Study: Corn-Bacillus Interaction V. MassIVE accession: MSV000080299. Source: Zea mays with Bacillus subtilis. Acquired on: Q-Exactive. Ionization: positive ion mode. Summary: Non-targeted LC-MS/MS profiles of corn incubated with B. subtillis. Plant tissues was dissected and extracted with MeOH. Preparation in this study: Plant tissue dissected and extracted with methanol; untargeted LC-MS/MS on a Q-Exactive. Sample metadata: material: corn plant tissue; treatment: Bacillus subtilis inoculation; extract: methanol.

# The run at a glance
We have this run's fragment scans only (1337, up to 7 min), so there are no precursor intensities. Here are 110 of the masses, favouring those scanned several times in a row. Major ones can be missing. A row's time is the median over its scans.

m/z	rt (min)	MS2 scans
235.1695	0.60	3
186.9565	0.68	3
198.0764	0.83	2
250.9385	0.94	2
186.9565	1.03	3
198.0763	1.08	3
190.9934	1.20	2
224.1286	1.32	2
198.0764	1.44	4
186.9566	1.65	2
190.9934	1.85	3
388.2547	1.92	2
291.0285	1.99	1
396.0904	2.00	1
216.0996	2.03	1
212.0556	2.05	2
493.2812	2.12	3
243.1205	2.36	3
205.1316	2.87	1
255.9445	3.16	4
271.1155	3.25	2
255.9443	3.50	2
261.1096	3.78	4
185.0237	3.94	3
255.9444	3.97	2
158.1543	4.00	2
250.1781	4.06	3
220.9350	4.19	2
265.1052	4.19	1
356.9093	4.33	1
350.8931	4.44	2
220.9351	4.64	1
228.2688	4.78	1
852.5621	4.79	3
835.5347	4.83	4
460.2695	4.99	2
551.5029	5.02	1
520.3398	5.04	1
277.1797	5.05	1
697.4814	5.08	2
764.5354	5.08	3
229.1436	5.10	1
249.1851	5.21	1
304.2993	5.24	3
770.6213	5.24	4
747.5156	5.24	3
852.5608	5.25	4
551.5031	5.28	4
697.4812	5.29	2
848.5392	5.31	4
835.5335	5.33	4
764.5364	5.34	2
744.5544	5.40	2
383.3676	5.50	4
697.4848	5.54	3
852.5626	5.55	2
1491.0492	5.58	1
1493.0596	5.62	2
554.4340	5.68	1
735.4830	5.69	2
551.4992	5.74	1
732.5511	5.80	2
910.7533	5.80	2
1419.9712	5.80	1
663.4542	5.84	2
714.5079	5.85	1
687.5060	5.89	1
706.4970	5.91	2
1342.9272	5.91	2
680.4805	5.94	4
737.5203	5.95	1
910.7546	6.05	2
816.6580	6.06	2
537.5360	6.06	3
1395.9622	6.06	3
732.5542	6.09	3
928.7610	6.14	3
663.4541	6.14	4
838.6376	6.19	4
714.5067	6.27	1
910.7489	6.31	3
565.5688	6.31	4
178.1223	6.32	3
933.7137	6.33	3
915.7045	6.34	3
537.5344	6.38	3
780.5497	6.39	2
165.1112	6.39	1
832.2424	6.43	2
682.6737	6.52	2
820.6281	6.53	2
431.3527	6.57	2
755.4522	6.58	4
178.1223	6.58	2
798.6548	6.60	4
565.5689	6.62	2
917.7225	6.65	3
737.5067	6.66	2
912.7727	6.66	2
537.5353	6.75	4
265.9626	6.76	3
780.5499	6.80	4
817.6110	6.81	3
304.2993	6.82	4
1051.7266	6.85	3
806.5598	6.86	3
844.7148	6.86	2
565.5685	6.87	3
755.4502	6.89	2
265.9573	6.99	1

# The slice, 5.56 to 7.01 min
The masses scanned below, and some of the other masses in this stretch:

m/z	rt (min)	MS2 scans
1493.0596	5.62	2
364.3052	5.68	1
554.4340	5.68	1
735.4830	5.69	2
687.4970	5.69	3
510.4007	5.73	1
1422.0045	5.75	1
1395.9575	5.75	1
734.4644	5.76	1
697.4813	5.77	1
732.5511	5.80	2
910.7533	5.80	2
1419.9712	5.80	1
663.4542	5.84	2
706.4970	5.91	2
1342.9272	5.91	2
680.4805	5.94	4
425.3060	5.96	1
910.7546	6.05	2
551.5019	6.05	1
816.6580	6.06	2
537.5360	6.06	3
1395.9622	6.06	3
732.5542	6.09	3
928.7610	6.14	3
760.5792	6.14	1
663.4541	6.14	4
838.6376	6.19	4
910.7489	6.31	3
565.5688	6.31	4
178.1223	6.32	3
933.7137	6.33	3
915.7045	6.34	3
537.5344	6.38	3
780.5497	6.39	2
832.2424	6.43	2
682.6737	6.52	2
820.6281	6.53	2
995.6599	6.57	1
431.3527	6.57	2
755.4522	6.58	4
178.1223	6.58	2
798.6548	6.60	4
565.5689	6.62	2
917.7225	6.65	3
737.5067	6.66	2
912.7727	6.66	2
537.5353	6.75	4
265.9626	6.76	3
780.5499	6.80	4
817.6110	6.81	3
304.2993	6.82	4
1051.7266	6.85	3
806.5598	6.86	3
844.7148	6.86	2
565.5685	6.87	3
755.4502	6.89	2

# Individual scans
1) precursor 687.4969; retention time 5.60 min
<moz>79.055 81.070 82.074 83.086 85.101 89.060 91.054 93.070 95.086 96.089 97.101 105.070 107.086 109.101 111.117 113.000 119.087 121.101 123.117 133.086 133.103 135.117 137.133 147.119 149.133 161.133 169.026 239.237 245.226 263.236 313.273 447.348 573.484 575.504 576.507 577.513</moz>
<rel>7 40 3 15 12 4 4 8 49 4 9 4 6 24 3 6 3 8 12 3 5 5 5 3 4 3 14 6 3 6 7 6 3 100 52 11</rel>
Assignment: Ion C38H72O8P+, likely [M+H]+ of C38H71O8P; structure open. (p = 0.97).
Peak assignments: 79.055: C6H7+ | 81.070: C6H9+ | 83.086: C6H11+ | 85.101: C6H13+ | 93.070: C7H9+ | 95.086: C7H11+ | 97.101: C7H13+ | 107.086: C8H11+ | 109.101: C8H13+ | 113.000: CH6O4P+ | 121.101: C9H13+ | 123.117: C9H15+ | 135.117: C10H15+ | 137.133: C10H17+ | 149.133: C11H17+ | 169.026: C4H10O5P+ | 239.237: C16H31O+ | 263.236: C18H31O+ | 313.273: C19H37O3+ | 447.348: C28H47O4+ | 575.504: C37H67O4+

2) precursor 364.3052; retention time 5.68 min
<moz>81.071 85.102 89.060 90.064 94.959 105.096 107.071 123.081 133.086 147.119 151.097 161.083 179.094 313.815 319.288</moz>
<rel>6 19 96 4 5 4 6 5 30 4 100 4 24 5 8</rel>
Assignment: Tentatively 2-[2-(2-dodecoxyethoxy)ethoxy]ethyl formate, CCCCCCCCCCCCOCCOCCOCCOC=O or a related isomer (C19H38O5, [M+NH4]+). (p = 0.60).
Peak assignments: 81.071: C6H9+ | 85.102: C6H13+ | 107.071: C4H11O3+ | 123.081: C8H11O+ | 151.097: C6H15O4+

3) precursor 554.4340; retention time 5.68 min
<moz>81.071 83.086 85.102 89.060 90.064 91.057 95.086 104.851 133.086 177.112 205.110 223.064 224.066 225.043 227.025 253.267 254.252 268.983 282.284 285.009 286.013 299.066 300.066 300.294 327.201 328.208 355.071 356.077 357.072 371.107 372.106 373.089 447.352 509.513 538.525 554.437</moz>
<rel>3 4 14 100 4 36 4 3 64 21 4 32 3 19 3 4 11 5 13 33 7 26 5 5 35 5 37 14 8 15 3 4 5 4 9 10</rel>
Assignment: Fragments with one fitting formula: 89.060 C4H9O2+, 85.102 C6H13+.

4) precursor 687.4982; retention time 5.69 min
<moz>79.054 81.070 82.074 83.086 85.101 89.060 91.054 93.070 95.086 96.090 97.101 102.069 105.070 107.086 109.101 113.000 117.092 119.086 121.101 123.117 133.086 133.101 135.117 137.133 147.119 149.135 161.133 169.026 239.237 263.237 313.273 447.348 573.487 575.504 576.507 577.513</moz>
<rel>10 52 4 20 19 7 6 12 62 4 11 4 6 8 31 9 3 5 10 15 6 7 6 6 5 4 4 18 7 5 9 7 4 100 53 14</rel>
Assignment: Ion C38H72O8P+, likely [M+H]+ of C38H71O8P; structure open. (p = 0.97).
Peak assignments: 79.054: C6H7+ | 81.070: C6H9+ | 83.086: C6H11+ | 85.101: C6H13+ | 91.054: C7H7+ | 93.070: C7H9+ | 95.086: C7H11+ | 97.101: C7H13+ | 105.070: C8H9+ | 107.086: C8H11+ | 109.101: C8H13+ | 113.000: CH6O4P+ | 119.086: C9H11+ | 121.101: C9H13+ | 123.117: C9H15+ | 133.101: C10H13+ | 135.117: C10H15+ | 137.133: C10H17+ | 161.133: C12H17+ | 169.026: C4H10O5P+ | 239.237: C16H31O+ | 263.237: C18H31O+ | 313.273: C19H37O3+ | 447.348: C28H47O4+ | 573.487: C37H65O4+ | 575.504: C37H67O4+

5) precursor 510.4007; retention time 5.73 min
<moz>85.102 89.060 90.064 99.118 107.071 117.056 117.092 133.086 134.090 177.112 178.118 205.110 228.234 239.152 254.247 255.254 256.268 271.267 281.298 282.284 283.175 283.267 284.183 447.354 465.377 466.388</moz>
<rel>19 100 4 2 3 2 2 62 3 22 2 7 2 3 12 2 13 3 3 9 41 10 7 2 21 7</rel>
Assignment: Ion C26H56NO8+, likely [M+NH4]+ of C26H52O8; structure open. (p = 0.73).
Peak assignments: 85.102: C6H13+ | 89.060: C4H9O2+ | 133.086: C6H13O3+ | 177.112: C8H17O4+ | 254.247: C16H32NO+ | 283.175: C12H27O7+ | 465.377: C25H53O7+

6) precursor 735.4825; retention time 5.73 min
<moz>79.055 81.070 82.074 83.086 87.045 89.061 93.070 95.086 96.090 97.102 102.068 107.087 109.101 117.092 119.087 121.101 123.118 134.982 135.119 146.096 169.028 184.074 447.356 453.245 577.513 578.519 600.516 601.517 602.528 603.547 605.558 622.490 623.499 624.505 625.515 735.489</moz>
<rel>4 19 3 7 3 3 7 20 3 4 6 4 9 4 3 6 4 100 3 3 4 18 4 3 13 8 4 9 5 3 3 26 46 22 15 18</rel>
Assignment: Fragments with one fitting formula: 121.101 C9H13+, 109.101 C8H13+, 95.086 C7H11+, 93.070 C7H9+, 83.086 C6H11+, 81.070 C6H9+.

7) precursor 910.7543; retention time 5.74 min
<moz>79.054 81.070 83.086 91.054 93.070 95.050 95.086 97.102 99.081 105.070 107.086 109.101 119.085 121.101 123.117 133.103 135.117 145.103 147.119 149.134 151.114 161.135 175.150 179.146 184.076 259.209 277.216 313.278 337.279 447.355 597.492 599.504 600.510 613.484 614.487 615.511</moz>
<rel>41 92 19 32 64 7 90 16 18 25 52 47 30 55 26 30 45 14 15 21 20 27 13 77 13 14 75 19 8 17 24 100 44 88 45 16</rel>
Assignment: Ion C57H100NO7+; neutral C57H96O7, RDBE 10; structure open.
Peak assignments: 79.054: C6H7+ | 81.070: C6H9+ | 83.086: C6H11+ | 91.054: C7H7+ | 93.070: C7H9+ | 95.050: C6H7O+ | 95.086: C7H11+ | 97.102: C7H13+ | 99.081: C6H11O+ | 105.070: C8H9+ | 107.086: C8H11+ | 109.101: C8H13+ | 119.085: C9H11+ | 121.101: C9H13+ | 123.117: C9H15+ | 135.117: C10H15+ | 184.076: C12H10NO+ | 277.216: C18H29O2+ | 313.278: C22H35N+• | 599.504: C39H67O4+ | 613.484: C39H65O5+ | 614.487: C39H66O5+•

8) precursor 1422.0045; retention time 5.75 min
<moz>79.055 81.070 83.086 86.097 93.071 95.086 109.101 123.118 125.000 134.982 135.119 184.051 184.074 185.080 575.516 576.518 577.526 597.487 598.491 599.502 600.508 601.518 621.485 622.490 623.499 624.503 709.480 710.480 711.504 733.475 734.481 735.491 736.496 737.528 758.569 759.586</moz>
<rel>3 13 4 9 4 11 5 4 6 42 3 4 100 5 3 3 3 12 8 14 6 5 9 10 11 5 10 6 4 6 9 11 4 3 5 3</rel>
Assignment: Fragments with one fitting formula: 109.101 C8H13+, 95.086 C7H11+, 86.097 C5H12N+, 81.070 C6H9+.

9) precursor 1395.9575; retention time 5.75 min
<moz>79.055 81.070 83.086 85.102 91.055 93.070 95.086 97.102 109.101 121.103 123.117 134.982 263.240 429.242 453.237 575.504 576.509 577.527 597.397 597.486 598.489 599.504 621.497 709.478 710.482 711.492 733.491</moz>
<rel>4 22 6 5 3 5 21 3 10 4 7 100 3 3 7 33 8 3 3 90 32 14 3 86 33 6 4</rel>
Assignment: Tentative composition C76H142NaO16P2+. This ion alone may not settle the call. Much of the strong signal is not assigned to this ion.

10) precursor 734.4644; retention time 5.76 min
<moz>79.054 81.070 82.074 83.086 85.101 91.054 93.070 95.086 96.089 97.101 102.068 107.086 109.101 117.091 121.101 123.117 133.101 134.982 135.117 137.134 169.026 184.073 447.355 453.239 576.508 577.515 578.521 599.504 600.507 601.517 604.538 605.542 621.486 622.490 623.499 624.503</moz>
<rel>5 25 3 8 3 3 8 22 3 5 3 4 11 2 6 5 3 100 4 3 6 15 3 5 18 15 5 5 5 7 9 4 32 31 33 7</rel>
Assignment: Fragments with one fitting formula: 123.117 C9H15+, 121.101 C9H13+, 109.101 C8H13+, 97.101 C7H13+, 95.086 C7H11+, 93.070 C7H9+, 83.086 C6H11+, 81.070 C6H9+.

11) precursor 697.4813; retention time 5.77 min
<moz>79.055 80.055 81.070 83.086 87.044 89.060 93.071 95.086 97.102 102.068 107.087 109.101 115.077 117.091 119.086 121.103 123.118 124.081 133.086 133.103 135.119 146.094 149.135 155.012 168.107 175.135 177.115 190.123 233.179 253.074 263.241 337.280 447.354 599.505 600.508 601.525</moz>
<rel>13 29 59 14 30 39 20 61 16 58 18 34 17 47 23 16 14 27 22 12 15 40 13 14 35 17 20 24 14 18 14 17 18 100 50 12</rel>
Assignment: Tentatively the lipid PA 36:4 (C39H69O8P, [M+H]+). This scan alone may not settle the call. (p = 0.52).
Peak assignments: 79.055: C6H7+ | 81.070: C6H9+ | 83.086: C6H11+ | 87.044: C4H7O2+ | 93.071: C7H9+ | 95.086: C7H11+ | 97.102: C7H13+ | 109.101: C8H13+ | 117.091: C6H13O2+ | 119.086: C9H11+ | 599.505: C39H67O4+

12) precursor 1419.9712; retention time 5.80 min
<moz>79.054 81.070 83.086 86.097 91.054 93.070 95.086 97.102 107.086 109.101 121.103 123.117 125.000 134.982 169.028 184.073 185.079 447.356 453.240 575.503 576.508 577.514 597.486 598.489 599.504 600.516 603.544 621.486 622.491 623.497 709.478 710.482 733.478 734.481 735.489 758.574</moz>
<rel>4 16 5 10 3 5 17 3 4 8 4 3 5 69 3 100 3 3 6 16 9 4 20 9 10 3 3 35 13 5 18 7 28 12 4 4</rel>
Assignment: Fragments with one fitting formula: 109.101 C8H13+, 95.086 C7H11+, 93.070 C7H9+, 86.097 C5H12N+, 81.070 C6H9+.

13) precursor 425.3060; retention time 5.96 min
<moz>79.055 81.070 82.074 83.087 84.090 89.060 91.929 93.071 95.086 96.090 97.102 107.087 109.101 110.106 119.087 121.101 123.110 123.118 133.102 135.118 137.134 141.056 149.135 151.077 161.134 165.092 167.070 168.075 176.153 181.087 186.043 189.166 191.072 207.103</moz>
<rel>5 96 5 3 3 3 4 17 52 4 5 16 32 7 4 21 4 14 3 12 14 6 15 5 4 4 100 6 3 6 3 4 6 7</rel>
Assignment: Ion C28H41O3+, likely [M+H]+ of C28H40O3; structure open. (p = 0.89).
Peak assignments: 79.055: C6H7+ | 81.070: C6H9+ | 93.071: C7H9+ | 95.086: C7H11+ | 97.102: C7H13+ | 109.101: C8H13+ | 119.087: C9H11+ | 121.101: C9H13+ | 123.118: C9H15+ | 141.056: C7H9O3+ | 167.070: C9H11O3+
Candidates for C28H40O3 [M+H]+, with the chance of each: COC1=CC(=O)C(C)=C(CC=C(C)CCC=C(C)CCC=C(C)CCC=C(C)C)C1=O, p=0.45 | COC1=CC(=O)C(CC=C(C)CCC=C(C)CCC=C(C)CCC=C(C)C)=C(C)C1=O (in silico), p=0.03 | none of these, p=0.52

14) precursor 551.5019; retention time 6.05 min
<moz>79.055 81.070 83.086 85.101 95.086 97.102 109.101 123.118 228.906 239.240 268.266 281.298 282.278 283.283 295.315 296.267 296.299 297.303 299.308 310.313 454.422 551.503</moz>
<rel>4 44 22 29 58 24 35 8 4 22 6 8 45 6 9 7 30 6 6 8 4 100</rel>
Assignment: Composition C35H67O4+; not identified further. (p = 1.00).
Peak assignments: 79.055: C6H7+ | 81.070: C6H9+ | 83.086: C6H11+ | 85.101: C6H13+ | 95.086: C7H11+ | 97.102: C7H13+ | 109.101: C8H13+ | 123.118: C9H15+ | 551.503: C35H67O4+ (precursor)

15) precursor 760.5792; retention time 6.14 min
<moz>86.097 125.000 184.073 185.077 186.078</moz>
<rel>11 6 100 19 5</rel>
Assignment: Probably PC 34:2, C42H80NO8P, as [M+H]+. What was isolated is the M+2 isotope of that ion. (p = 0.78)

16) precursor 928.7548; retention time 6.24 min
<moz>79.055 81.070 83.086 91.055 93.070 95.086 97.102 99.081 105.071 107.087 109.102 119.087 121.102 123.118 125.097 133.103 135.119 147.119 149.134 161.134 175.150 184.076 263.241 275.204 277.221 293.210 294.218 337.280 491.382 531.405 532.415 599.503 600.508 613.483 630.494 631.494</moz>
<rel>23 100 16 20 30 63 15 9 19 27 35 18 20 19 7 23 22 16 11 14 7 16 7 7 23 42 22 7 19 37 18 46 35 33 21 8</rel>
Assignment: Tentative composition C57H102NO8+. (p = 0.88).
Peak assignments: 79.055: C6H7+ | 81.070: C6H9+ | 83.086: C6H11+ | 91.055: C7H7+ | 93.070: C7H9+ | 95.086: C7H11+ | 97.102: C7H13+ | 99.081: C6H11O+ | 149.134: C11H17+ | 184.076: C12H10NO+ | 293.210: C18H29O3+ | 294.218: C18H30O3+• | 531.405: C33H55O5+ | 532.415: C33H56O5+• | 599.503: C39H67O4+ | 600.508: C39H68O4+• | 613.483: C39H65O5+ | 630.494: C35H68NO8+ | 631.494: C39H67O6+

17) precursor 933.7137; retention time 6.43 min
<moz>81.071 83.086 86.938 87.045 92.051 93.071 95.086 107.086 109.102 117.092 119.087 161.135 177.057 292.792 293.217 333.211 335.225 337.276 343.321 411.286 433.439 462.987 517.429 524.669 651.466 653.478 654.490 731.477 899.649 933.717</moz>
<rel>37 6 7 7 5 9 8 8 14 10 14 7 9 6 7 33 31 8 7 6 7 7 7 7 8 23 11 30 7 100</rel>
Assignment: Tentative composition C57H98NaO8+. This scan alone may not settle the call.

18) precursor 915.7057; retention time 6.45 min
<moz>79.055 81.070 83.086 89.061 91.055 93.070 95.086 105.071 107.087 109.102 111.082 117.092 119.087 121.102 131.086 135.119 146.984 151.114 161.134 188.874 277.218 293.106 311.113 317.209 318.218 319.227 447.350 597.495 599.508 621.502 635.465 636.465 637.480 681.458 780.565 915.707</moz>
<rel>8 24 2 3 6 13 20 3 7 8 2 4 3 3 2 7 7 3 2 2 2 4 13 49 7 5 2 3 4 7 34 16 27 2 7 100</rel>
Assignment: Tentative composition C57H96NaO7+.
Peak assignments: 79.055: C6H7+ | 81.070: C6H9+ | 83.086: C6H11+ | 91.055: C7H7+ | 93.070: C7H9+ | 95.086: C7H11+ | 131.086: C10H11+ | 277.218: C18H29O2+ | 311.113: C15H19O7+ | 317.209: C18H30NaO3+ | 319.227: C20H31O3+ | 621.502: C43H66NaO+ | 915.707: C57H96NaO7+ (precursor)

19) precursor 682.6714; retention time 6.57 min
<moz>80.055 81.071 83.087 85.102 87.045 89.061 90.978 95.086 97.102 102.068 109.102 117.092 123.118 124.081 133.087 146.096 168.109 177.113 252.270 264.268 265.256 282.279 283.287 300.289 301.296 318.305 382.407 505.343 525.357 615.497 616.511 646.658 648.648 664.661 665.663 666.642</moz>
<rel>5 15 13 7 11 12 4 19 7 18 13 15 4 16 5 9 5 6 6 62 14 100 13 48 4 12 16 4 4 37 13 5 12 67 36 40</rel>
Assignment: Ion C43H88NO4+, likely [M+H]+ of C43H87NO4; structure open. (p = 0.96).
Peak assignments: 81.071: C6H9+ | 83.087: C6H11+ | 85.102: C6H13+ | 87.045: C4H7O2+ | 95.086: C7H11+ | 97.102: C7H13+ | 146.096: C10H12N+ | 252.270: C17H34N+ | 264.268: C18H34N+ | 282.279: C18H36NO+ | 300.289: C18H38NO2+ | 382.407: C25H52NO+ | 664.661: C43H86NO3+ | 666.642: C42H84NO4+

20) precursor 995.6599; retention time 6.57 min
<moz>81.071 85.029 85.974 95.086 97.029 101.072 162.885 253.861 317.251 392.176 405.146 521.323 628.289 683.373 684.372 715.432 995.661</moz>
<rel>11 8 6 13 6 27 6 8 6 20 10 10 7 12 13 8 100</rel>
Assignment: Fragments with one fitting formula: 101.072 C4H9N2O+, 97.029 C5H5O2+, 95.086 C7H11+, 85.029 C4H5O2+, 81.071 C6H9+.

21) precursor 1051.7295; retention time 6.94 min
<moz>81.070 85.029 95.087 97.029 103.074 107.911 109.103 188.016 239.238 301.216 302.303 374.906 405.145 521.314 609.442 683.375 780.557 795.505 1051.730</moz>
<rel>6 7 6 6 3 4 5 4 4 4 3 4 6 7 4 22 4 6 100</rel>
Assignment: Fragments with one fitting formula: 97.029 C5H5O2+, 95.087 C7H11+, 85.029 C4H5O2+, 81.070 C6H9+.

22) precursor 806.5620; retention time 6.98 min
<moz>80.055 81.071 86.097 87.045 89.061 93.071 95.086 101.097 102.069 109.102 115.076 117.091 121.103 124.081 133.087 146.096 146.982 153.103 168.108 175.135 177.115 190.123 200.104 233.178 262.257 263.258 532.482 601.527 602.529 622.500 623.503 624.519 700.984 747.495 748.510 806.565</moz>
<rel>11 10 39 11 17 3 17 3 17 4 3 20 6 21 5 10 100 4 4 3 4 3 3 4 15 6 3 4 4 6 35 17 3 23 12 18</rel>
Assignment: Fragments with one fitting formula: 146.096 C10H12N+, 95.086 C7H11+, 89.061 C4H9O2+, 86.097 C5H12N+, 81.071 C6H9+.

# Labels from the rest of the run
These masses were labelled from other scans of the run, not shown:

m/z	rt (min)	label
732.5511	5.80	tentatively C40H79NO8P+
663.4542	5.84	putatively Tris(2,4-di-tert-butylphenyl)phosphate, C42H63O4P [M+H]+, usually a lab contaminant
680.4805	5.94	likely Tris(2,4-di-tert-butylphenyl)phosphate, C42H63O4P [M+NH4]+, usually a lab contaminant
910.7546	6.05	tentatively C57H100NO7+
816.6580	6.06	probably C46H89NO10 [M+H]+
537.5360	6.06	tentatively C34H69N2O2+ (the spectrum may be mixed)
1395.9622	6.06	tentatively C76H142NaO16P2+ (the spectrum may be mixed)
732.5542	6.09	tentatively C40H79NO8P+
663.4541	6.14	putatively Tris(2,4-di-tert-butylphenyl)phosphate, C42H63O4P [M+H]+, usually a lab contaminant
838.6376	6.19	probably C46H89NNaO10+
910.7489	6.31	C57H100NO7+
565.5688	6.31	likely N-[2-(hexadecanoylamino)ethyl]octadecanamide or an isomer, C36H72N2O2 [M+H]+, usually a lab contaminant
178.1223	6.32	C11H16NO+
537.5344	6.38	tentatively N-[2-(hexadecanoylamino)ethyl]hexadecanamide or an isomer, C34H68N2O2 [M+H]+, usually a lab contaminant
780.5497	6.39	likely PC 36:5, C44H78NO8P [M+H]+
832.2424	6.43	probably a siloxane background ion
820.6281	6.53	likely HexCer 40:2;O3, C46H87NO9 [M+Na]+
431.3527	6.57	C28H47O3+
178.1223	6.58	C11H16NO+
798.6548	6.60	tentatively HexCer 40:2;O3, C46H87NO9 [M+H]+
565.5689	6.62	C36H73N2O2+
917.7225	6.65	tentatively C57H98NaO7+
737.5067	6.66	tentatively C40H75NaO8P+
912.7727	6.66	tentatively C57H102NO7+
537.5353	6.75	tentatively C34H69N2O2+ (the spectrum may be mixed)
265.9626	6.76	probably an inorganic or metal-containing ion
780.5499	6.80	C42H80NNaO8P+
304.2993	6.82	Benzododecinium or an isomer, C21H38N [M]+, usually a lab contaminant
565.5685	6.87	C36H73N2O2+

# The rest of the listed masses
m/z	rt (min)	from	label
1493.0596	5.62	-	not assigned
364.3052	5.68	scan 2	tentatively 2-[2-(2-dodecoxyethoxy)ethoxy]ethyl formate or an isomer, C19H38O5 [M+NH4]+, usually a lab contaminant
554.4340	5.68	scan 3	not assigned
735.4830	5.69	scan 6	not assigned
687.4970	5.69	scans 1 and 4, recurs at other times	probably C38H71O8P [M+H]+ (perhaps background, or a peak's tail)
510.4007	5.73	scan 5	probably C26H52O8 [M+NH4]+
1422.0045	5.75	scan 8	not assigned
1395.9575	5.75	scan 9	tentatively C76H142NaO16P2+ (the spectrum may be mixed)
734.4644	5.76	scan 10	not assigned
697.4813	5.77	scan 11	tentatively PA 36:4, C39H69O8P [M+H]+
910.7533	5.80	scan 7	C57H100NO7+
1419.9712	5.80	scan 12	not assigned
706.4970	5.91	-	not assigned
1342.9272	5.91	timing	probably [2M+NH4]+ of the molecule that gives 663.4542 (putatively Tris(2,4-di-tert-butylphenyl)phosphate), usually a lab contaminant
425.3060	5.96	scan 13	probably C28H40O3 [M+H]+
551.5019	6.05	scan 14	C35H67O4+
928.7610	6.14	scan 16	tentatively C57H102NO8+
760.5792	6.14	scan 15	perhaps an isotope peak of C42H81NO8P+
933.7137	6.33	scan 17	tentatively C57H98NaO8+
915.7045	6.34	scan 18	tentatively C57H96NaO7+
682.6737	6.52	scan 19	probably C43H87NO4 [M+H]+
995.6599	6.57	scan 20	not assigned
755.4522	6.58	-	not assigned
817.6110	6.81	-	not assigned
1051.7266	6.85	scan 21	not assigned
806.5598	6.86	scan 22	not assigned
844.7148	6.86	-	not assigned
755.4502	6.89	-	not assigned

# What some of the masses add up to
- At 5.84 min, 2 masses probably come from one molecule, putatively Tris(2,4-di-tert-butylphenyl)phosphate (C42H63O4P), usually a lab contaminant: 663.4542 [M+H]+ and 1342.9272 [2M+NH4]+.